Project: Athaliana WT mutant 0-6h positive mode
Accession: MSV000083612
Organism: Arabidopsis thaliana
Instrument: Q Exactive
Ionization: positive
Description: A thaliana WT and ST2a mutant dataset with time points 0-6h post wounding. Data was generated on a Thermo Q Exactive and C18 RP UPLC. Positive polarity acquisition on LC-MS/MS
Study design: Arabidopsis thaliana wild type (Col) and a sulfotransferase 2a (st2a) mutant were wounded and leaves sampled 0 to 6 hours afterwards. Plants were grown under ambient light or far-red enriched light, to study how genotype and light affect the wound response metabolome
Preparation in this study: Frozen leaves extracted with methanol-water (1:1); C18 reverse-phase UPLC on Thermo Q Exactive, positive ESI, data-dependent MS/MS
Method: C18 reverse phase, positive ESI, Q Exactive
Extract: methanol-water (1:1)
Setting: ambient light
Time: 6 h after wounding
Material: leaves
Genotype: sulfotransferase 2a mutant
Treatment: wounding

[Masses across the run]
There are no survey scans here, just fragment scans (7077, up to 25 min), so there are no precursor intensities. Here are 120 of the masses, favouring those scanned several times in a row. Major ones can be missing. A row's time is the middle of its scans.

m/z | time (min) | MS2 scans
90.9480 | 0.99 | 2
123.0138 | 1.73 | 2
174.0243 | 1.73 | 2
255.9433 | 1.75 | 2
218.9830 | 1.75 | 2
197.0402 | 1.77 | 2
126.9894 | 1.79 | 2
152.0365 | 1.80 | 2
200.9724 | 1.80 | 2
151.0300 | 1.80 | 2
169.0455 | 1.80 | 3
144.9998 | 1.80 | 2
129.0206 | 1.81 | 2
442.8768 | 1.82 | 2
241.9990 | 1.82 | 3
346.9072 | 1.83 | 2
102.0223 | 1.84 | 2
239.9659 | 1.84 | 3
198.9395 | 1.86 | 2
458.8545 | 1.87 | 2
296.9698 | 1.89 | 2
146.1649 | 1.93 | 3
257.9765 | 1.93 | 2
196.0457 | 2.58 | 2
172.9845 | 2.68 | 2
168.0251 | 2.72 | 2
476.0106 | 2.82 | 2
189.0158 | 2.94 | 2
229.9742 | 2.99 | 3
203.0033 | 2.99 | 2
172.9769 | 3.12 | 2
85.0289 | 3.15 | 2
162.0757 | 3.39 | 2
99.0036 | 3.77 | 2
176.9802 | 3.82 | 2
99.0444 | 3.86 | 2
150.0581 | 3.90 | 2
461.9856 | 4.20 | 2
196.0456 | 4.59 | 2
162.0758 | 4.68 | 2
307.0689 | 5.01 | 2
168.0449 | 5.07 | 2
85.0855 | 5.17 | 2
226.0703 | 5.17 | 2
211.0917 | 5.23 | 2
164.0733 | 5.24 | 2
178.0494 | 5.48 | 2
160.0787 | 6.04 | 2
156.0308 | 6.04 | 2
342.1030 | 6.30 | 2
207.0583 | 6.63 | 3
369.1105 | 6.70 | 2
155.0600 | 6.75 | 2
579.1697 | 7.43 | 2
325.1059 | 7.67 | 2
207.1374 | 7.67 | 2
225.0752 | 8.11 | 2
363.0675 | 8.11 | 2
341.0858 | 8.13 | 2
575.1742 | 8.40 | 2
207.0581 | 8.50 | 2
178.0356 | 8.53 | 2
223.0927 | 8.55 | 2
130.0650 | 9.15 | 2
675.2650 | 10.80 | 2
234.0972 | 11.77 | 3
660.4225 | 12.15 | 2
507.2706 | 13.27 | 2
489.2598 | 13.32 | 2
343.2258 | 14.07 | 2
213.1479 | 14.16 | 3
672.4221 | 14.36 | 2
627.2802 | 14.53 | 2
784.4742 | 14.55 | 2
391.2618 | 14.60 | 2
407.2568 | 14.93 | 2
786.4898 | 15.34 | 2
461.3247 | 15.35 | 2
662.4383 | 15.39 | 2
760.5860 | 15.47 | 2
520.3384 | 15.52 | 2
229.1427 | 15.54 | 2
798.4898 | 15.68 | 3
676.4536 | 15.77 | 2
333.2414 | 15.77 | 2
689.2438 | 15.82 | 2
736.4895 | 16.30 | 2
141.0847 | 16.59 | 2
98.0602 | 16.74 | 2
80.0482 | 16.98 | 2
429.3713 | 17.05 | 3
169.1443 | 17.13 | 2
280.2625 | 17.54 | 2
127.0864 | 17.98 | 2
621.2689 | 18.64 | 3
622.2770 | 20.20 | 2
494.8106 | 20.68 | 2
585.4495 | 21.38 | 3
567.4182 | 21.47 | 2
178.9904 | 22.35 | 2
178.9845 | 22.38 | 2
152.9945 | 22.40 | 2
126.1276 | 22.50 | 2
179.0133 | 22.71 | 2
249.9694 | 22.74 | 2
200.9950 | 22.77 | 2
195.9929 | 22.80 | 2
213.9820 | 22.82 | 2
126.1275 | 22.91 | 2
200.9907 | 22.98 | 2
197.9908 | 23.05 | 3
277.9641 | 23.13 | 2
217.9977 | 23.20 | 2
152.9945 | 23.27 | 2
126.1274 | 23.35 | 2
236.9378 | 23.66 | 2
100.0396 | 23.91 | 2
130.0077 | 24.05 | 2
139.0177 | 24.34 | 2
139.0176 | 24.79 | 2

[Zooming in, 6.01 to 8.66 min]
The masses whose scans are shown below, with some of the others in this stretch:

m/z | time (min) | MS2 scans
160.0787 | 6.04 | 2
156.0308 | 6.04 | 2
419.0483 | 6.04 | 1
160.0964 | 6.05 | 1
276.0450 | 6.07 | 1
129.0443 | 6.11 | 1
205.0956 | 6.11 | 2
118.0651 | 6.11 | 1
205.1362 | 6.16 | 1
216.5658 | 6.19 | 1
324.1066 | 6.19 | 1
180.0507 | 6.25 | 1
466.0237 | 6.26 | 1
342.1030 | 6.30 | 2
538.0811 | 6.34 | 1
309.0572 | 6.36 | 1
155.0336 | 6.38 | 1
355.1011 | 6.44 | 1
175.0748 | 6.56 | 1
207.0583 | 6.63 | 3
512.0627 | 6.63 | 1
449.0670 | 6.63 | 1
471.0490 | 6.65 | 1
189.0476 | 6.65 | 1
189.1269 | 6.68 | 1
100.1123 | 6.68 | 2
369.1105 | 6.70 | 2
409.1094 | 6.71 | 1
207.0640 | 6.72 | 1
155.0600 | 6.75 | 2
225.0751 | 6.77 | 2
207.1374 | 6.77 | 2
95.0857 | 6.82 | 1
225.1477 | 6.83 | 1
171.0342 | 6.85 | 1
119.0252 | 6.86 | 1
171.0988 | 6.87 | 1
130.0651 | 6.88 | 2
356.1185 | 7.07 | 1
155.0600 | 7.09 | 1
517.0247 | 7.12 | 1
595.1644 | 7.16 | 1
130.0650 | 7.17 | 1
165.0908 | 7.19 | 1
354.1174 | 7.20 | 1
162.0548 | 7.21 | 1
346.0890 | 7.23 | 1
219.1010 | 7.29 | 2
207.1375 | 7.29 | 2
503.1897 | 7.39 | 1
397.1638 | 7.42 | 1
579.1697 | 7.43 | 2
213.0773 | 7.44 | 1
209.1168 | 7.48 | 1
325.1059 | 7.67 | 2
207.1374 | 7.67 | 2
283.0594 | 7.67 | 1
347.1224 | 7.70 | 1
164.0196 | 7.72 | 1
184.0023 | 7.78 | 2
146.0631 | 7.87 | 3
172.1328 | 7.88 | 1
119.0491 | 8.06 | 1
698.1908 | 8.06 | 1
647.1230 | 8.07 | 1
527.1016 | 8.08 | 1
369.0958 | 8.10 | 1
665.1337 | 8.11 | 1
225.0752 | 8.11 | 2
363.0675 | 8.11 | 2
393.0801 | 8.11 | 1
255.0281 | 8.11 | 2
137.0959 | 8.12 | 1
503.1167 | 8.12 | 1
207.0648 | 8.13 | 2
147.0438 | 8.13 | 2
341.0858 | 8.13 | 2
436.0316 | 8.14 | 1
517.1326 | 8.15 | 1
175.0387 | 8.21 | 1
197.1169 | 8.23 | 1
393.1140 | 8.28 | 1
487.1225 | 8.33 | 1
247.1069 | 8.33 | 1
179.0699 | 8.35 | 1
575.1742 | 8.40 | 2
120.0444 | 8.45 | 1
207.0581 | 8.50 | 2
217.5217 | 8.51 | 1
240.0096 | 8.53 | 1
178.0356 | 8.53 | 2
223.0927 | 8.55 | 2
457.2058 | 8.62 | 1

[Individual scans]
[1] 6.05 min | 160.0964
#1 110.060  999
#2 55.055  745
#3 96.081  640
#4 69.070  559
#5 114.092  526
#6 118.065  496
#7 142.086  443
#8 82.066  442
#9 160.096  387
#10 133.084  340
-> Ion C7H14NO3+, likely [M+H]+ of C7H13NO3; structure open.
Assigned peaks: 160.096 = precursor | 142.086 = C7H12NO2+ loss of H2O | 114.092 = C6H12NO+ loss of CH2O2 | 110.060 = C6H8NO+ | 96.081 = C6H10N+ loss of CH2O2 + H2O | 82.066 = C5H8N+ loss of C2H6O3 | 69.070 = C5H9+ loss of C2H5NO3 | 55.055 = C4H7+

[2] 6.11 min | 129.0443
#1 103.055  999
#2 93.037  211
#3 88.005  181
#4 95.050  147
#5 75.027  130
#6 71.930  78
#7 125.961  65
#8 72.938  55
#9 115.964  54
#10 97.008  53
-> No annotation.

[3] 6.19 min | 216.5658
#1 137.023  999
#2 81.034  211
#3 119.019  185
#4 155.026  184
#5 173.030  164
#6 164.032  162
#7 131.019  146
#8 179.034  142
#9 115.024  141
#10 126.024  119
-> No confident match or formula.

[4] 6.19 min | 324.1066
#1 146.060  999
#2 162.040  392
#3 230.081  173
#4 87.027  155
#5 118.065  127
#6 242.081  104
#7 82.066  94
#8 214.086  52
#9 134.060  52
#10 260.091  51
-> Best ion formula, uncertain: C15H18NO7+.
Assigned peaks: 260.091 = C14H14NO4+ loss of CH2O2 + H2O | 242.081 = C14H12NO3+ | 230.081 = C13H12NO3+ loss of C2H6O4 | 214.086 = C13H12NO2+ | 162.040 = C5H8NO5+ | 146.060 = C9H8NO+ | 134.060 = C8H8NO+ | 118.065 = C8H8N+ | 82.066 = C5H8N+

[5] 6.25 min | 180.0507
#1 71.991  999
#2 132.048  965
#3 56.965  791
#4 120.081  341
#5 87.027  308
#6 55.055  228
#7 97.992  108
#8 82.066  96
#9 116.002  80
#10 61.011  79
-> Ion C6H14NOS2+, likely [M+H]+ of C6H13NOS2; structure open.
Possible structures for C6H13NOS2 [M+H]+ (probability): N-hydroxy-5-methylsulfanylpentanethioamide, CSCCCCC(=S)NO (9%) | CSSCCCCC=NO (in silico) (4%) | not listed (87%)
Assigned peaks: 132.048 = C5H10NOS+ loss of CH4S | 87.027 = C4H7S+ loss of C2H7NOS | 82.066 = C5H8N+ | 71.991 = C2H2NS+ | 61.011 = C2H5S+ | 55.055 = C4H7+

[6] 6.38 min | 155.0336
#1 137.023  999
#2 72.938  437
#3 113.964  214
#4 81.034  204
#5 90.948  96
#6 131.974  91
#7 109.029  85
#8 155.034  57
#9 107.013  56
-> Neutral formula C7H6O4 ([M+H]+); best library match 2,5-dihydroxybenzoic acid, SMILES O=C(O)c1cc(O)ccc1O.
Assigned peaks: 155.034 = precursor | 137.023 = C7H5O3+ loss of H2O | 109.029 = C6H5O2+ loss of CH2O2 | 81.034 = C5H5O+ loss of C2H2O3

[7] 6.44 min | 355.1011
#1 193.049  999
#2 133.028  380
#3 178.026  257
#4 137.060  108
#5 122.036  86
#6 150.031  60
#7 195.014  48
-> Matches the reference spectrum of Scopolin. Formula C16H18O9, ion [M+H]+, structure COc1cc2ccc(=O)oc2cc1OC1OC(CO)C(O)C(O)C1O. Alternative with the same formula: Magnolioside (COc1cc2oc(=O)ccc2cc1OC1OC(CO)C(O)C(O)C1O).
Assigned peaks: 193.049 = C10H9O4+ | 178.026 = C9H6O4+• | 137.060 = C8H9O2+ | 133.028 = C8H5O2+

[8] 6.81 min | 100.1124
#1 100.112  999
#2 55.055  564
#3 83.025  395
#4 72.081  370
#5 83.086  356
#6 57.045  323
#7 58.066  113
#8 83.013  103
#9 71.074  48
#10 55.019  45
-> Ion C6H14N+, likely [M+H]+ of C6H13N; structure open. Likely class: Organonitrogen compounds.
Possible structures for C6H13N [M+H]+ (probability): Cyclohexylamine, NC1CCCCC1 (39%) | not listed (61%)
Assigned peaks: 100.112 = precursor | 83.086 = C6H11+ loss of NH3 | 72.081 = C4H10N+ loss of C2H4 | 58.066 = C3H8N+ loss of C3H6 | 55.055 = C4H7+ loss of C2H7N

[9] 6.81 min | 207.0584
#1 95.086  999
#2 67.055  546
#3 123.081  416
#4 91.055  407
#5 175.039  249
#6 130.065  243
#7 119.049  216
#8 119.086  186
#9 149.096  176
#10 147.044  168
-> Ion formula C10H11N2OS+; adduct and structure open. This scan alone may not settle the call.

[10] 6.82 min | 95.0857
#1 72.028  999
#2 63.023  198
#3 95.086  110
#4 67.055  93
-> Best ion formula, uncertain: C7H11+. Possibly formed in the source. Much of the strong signal is not assigned to this ion.

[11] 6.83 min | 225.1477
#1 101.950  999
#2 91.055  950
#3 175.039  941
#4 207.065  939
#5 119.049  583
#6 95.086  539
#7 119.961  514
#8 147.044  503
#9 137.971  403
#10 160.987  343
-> Ion formula C13H21O3+; adduct and structure open. This scan alone may not settle the call. Much of the strong signal is not assigned to this ion.

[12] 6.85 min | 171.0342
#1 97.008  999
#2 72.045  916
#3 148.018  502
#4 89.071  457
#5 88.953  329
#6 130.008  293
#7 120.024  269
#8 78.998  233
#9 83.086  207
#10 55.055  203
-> Low-mass fragments fit 55.055 C4H7+.

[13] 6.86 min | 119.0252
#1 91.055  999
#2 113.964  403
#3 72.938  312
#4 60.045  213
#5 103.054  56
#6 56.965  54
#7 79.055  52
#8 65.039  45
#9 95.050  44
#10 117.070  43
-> No annotation.

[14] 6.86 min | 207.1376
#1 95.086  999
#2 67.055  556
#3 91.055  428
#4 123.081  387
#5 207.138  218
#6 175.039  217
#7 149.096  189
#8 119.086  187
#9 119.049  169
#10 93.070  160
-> Ion formula C13H19O2+; adduct and structure open. This scan alone may not settle the call.
Assigned peaks: 207.138 = precursor | 149.096 = C10H13O+ loss of C3H6O | 123.081 = C8H11O+ loss of C5H8O | 119.086 = C9H11+ loss of C4H8O2 | 119.049 = C8H7O+ loss of C5H12O | 95.086 = C7H11+ | 93.070 = C7H9+ | 91.055 = C7H7+ | 67.055 = C5H7+

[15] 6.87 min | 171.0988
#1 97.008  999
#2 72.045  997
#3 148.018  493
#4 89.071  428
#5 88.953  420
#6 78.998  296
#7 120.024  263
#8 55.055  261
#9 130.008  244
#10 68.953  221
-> Best ion formula, uncertain: C7H16NaO3+. Another ion of the same compound would help confirm this. Much of the strong signal is not assigned to this ion.

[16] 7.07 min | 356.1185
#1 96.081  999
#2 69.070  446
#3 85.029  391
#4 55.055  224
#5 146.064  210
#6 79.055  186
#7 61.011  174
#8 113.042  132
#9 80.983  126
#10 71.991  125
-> Ion C13H26NO6S2+, likely [M+H]+ of C13H25NO6S2; structure open. Likely class: Organooxygen compounds.
Possible structures for C13H25NO6S2 [M+H]+ (probability): 5-Methylthiopentyldesulfoglucosinolate, CSCCCCCC(=NO)SC1OC(CO)C(O)C(O)C1O (55%) | C[S+]([O-])CCCCCC(=N)SC1OC(CO)C(O)C(O)C1O (4%) | not listed (41%)
Assigned peaks: 146.064 = C6H12NOS+ | 113.042 = C6H9S+ | 96.081 = C6H10N+ | 85.029 = C4H5O2+ | 80.983 = CH5S2+ | 79.055 = C6H7+ | 71.991 = C2H2NS+ | 69.070 = C5H9+ | 61.011 = C2H5S+ | 55.055 = C4H7+

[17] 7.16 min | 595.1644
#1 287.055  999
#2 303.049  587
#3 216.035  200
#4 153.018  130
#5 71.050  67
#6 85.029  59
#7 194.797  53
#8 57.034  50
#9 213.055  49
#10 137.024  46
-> Ion formula C27H31O15+; adduct and structure open.
Assigned peaks: 303.049 = C15H11O7+ | 287.055 = C15H11O6+ | 213.055 = C13H9O3+ | 153.018 = C7H5O4+ | 137.024 = C7H5O3+ | 85.029 = C4H5O2+ | 71.050 = C4H7O+ | 57.034 = C3H5O+

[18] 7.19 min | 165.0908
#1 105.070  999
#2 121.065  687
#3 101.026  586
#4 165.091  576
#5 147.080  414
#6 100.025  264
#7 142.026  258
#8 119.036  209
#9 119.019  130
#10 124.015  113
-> Ion formula C10H13O2+; adduct and structure open. Possibly formed in the source.
Assigned peaks: 165.091 = precursor | 147.080 = C10H11O+ loss of H2O | 121.065 = C8H9O+ loss of C2H4O | 105.070 = C8H9+ loss of C2H4O2

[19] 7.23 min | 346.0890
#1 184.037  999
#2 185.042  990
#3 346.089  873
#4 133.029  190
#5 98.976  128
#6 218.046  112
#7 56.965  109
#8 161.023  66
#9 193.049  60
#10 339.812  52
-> Ion C15H17NNaO7+, likely [M+Na]+ of C15H17NO7; structure open.
Assigned peaks: 346.089 = precursor | 218.046 = C11H8NO4+ | 193.049 = C10H9O4+ | 185.042 = C6H10NaO5+ | 184.037 = C9H7NNaO2+ | 161.023 = C9H5O3+ | 133.029 = C8H5O2+

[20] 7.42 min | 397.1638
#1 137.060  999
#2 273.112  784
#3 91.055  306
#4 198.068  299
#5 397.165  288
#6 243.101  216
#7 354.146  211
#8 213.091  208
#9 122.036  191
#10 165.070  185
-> Best ion formula, uncertain: C23H25O6+.
Assigned peaks: 397.165 = precursor | 354.146 = C21H22O5+• | 273.112 = C16H17O4+ | 243.101 = C15H15O3+ | 213.091 = C14H13O2+ | 198.068 = C13H10O2+• | 165.070 = C13H9+ | 137.060 = C8H9O2+ | 122.036 = C7H6O2+• | 91.055 = C7H7+

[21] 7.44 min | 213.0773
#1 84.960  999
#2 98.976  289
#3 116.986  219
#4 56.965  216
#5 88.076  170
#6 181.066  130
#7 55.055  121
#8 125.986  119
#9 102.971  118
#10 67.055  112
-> Low-mass fragments fit 67.055 C5H7+, 55.055 C4H7+.

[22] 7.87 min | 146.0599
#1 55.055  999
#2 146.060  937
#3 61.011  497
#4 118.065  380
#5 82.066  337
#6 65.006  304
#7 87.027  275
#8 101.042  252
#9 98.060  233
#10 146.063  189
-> Best ion formula, uncertain: C9H8NO+.

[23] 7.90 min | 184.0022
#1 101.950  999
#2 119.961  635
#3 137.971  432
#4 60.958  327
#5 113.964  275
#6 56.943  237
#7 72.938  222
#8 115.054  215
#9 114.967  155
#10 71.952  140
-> Reads as inorganic or metal-containing ion.

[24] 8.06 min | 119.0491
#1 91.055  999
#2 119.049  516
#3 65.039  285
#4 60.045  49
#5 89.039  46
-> Ion formula C8H7O+; adduct and structure open. Possibly formed in the source.
Assigned peaks: 119.049 = precursor | 91.055 = C7H7+ loss of CO | 89.039 = C7H5+ loss of CH2O | 65.039 = C5H5+ loss of C3H2O

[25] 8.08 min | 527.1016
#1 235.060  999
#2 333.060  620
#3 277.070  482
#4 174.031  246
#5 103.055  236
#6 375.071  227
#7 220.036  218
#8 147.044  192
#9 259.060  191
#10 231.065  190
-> Best formula C22H22O15 as [M+H]+; not identified further.
Assigned peaks: 375.071 = C18H15O9+ | 333.060 = C16H13O8+ | 277.070 = C14H13O6+ | 259.060 = C14H11O5+ | 235.060 = C12H11O5+ | 231.065 = C13H11O4+ | 220.036 = C11H8O5+• | 174.031 = C10H6O3+• | 147.044 = C9H7O2+ | 103.055 = C8H7+

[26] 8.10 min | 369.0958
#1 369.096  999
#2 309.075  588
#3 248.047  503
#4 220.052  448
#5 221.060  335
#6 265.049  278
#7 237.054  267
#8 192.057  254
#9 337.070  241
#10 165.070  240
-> Best ion formula, uncertain: C20H17O7+.
Assigned peaks: 369.096 = precursor | 337.070 = C19H13O6+ loss of CH4O | 309.075 = C18H13O5+ loss of C2H4O2 | 265.049 = C16H9O4+ | 237.054 = C15H9O3+ | 221.060 = C15H9O2+ | 220.052 = C15H8O2+• | 192.057 = C14H8O+• | 165.070 = C13H9+

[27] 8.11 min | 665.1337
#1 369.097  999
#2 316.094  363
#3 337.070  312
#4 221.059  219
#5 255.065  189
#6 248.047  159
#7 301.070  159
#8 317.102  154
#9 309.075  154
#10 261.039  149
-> Formula only (level 4): C29H28O18, [M+H]+.
Assigned peaks: 369.097 = C20H17O7+ | 337.070 = C19H13O6+ | 317.102 = C17H17O6+ | 316.094 = C17H16O6+• | 309.075 = C18H13O5+ | 261.039 = C13H9O6+ | 255.065 = C15H11O4+ | 221.059 = C15H9O2+

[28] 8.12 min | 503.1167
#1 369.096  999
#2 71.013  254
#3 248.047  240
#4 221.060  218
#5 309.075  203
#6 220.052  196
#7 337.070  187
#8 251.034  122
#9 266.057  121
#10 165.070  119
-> Ion C24H23O12+, likely [M+H]+ of C24H22O12; structure open.
Assigned peaks: 369.096 = C20H17O7+ | 337.070 = C19H13O6+ | 309.075 = C18H13O5+ | 266.057 = C16H10O4+• | 221.060 = C15H9O2+ | 220.052 = C15H8O2+• | 165.070 = C13H9+ | 71.013 = C3H3O2+

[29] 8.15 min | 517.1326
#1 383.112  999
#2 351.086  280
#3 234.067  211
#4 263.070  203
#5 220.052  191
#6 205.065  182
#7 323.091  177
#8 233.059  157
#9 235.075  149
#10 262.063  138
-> Ion C25H25O12+, likely [M+H]+ of C25H24O12; structure open.
Assigned peaks: 383.112 = C21H19O7+ | 351.086 = C20H15O6+ | 323.091 = C19H15O5+ | 262.063 = C17H10O3+• | 235.075 = C16H11O2+ | 234.067 = C16H10O2+• | 233.059 = C16H9O2+ | 220.052 = C15H8O2+• | 205.065 = C15H9O+

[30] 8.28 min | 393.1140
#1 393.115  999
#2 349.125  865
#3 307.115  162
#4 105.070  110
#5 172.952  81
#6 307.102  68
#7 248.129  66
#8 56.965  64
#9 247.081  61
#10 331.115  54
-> Ion C17H22NaO9+, likely [M+Na]+ of C17H22O9; structure open. Another ion of the same compound would help confirm this.
Assigned peaks: 393.115 = precursor | 349.125 = C16H22NaO7+ loss of CO2 | 331.115 = C16H20NaO6+ loss of CH2O3 | 307.115 = C14H20NaO6+ loss of C3H2O3 | 247.081 = C10H15O7+ | 105.070 = C8H9+

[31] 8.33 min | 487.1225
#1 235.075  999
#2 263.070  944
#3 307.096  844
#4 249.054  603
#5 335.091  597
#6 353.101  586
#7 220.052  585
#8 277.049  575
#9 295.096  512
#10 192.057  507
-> Ion formula C24H23O11+; adduct and structure open.
Assigned peaks: 353.101 = C20H17O6+ | 335.091 = C20H15O5+ | 307.096 = C19H15O4+ | 295.096 = C18H15O4+ | 277.049 = C17H9O4+ | 263.070 = C17H11O3+ | 249.054 = C16H9O3+ | 235.075 = C16H11O2+ | 220.052 = C15H8O2+• | 192.057 = C14H8O+•

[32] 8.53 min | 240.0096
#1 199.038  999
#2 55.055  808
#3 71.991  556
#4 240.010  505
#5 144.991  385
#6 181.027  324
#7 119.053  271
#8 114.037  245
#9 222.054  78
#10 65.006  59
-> Unassigned.

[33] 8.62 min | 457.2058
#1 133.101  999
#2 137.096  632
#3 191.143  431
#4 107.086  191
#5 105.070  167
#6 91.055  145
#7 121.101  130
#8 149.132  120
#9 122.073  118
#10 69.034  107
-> Ion C22H33O10+, likely [M+H]+ of C22H32O10; structure open. Likely class: Fatty Acyls.
Possible structures for C22H32O10 [M+H]+ (probability): CC1=CC(=O)CC(C)(C)C1C=CC(C)OC1OC(COC(=O)CC(=O)O)C(O)C(O)C1O (in silico) (21%) | not listed (79%)
Assigned peaks: 191.143 = C13H19O+ | 149.132 = C11H17+ | 137.096 = C9H13O+ | 133.101 = C10H13+ | 122.073 = C8H10O+• | 121.101 = C9H13+ | 107.086 = C8H11+ | 105.070 = C8H9+ | 91.055 = C7H7+ | 69.034 = C4H5O+

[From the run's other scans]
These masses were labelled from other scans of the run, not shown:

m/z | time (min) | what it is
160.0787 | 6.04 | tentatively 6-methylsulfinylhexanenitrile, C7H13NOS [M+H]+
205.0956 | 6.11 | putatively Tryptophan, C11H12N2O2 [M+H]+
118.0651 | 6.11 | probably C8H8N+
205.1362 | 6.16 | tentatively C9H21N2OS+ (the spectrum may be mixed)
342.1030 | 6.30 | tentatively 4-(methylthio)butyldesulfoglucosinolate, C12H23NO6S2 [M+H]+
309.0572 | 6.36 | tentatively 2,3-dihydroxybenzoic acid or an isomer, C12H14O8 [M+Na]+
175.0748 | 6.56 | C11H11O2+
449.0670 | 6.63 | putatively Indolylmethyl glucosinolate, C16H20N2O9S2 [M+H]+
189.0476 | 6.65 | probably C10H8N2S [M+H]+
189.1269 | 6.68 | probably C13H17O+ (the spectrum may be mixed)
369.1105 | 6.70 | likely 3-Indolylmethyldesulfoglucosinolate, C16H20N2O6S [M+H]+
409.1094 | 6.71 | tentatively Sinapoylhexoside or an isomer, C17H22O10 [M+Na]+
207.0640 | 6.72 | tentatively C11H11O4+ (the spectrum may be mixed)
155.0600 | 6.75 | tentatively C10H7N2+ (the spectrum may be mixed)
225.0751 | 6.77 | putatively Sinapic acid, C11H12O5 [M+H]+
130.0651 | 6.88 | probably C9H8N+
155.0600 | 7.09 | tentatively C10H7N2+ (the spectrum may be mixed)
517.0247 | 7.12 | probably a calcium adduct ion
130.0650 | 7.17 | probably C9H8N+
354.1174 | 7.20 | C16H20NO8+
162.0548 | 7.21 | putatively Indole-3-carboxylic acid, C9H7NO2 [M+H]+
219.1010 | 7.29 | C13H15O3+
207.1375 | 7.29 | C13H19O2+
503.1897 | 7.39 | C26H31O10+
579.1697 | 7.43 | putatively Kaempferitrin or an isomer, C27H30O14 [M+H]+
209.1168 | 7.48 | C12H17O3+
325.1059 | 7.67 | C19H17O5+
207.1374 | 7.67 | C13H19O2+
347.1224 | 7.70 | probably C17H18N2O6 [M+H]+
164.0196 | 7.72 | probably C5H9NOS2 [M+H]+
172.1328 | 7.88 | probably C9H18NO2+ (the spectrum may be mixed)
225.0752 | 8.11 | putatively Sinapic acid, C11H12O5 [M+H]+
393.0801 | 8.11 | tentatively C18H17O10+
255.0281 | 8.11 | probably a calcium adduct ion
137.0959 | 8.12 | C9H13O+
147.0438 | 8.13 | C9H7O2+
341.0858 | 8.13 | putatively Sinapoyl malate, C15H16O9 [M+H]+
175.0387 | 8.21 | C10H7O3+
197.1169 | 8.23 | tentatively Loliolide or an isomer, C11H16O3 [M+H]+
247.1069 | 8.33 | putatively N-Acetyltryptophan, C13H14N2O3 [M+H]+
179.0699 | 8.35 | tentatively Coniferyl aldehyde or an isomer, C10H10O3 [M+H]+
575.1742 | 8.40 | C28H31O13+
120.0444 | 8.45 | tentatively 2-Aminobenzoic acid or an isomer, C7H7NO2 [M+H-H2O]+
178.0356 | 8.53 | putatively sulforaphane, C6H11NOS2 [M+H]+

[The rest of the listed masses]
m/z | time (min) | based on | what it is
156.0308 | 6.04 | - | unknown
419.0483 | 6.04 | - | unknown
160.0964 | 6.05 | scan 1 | probably C7H13NO3 [M+H]+
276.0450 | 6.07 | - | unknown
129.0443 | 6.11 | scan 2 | unknown
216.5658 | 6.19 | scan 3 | unknown
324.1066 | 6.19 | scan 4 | tentatively C15H18NO7+
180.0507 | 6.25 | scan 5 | probably C6H13NOS2 [M+H]+
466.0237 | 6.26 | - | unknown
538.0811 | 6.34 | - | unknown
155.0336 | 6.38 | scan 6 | putatively 2,5-dihydroxybenzoic acid, C7H6O4 [M+H]+
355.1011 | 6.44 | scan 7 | putatively Scopolin or an isomer, C16H18O9 [M+H]+
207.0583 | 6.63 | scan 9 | probably C10H11N2OS+
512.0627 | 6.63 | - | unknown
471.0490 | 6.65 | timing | probably [M+Na]+ of the molecule that gives 449.0670 (putatively Indolylmethyl glucosinolate)
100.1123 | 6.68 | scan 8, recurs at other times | probably C6H13N [M+H]+ (perhaps background, or a peak's tail)
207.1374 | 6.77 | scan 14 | probably C13H19O2+
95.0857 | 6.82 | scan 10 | tentatively C7H11+ (the spectrum may be mixed)
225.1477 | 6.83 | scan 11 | probably C13H21O3+ (the spectrum may be mixed)
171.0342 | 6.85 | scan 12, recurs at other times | unknown (perhaps background, or a peak's tail)
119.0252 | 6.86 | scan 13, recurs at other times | unknown (perhaps background, or a peak's tail)
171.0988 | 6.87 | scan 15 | tentatively C7H16NaO3+ (the spectrum may be mixed)
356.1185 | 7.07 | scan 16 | probably C13H25NO6S2 [M+H]+
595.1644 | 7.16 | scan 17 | C27H31O15+
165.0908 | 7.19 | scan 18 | C10H13O2+
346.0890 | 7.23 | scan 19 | probably C15H17NO7 [M+Na]+
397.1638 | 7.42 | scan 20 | tentatively C23H25O6+
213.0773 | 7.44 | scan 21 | unknown
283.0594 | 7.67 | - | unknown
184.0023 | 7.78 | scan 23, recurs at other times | probably an inorganic or metal-containing ion (perhaps background, or a peak's tail)
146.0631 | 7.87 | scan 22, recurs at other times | tentatively C9H8NO+ (perhaps background, or a peak's tail)
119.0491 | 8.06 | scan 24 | C8H7O+
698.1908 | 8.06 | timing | probably [2M+NH4]+ of the molecule that gives 341.0858 (putatively Sinapoyl malate)
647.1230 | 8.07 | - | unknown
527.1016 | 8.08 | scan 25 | probably C22H22O15 [M+H]+
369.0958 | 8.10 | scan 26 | tentatively C20H17O7+
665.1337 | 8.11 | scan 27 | probably C29H28O18 [M+H]+
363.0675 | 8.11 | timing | probably [M+Na]+ of the molecule that gives 341.0858 (putatively Sinapoyl malate)
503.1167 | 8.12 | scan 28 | probably C24H22O12 [M+H]+
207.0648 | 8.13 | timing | probably [M+H-H2O]+ of the molecule that gives 225.0752 (putatively Sinapic acid)
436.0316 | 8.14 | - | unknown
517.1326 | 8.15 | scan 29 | probably C25H24O12 [M+H]+
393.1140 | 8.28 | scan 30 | probably C17H22O9 [M+Na]+
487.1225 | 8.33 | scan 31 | C24H23O11+
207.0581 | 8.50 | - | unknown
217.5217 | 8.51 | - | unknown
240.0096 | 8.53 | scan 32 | unknown
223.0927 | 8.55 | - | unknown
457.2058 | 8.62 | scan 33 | probably C22H32O10 [M+H]+

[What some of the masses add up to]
- At 6.63 min, 2 masses probably come from one molecule, putatively Indolylmethyl glucosinolate (C16H20N2O9S2): 449.0670 [M+H]+ and 471.0490 [M+Na]+.
- At 8.11 min, 2 masses probably come from one molecule, putatively Sinapic acid (C11H12O5): 225.0752 [M+H]+ and 207.0648 [M+H-H2O]+.
- At 8.13 min, 3 masses probably come from one molecule, putatively Sinapoyl malate (C15H16O9): 341.0858 [M+H]+, 363.0675 [M+Na]+ and 698.1908 [2M+NH4]+.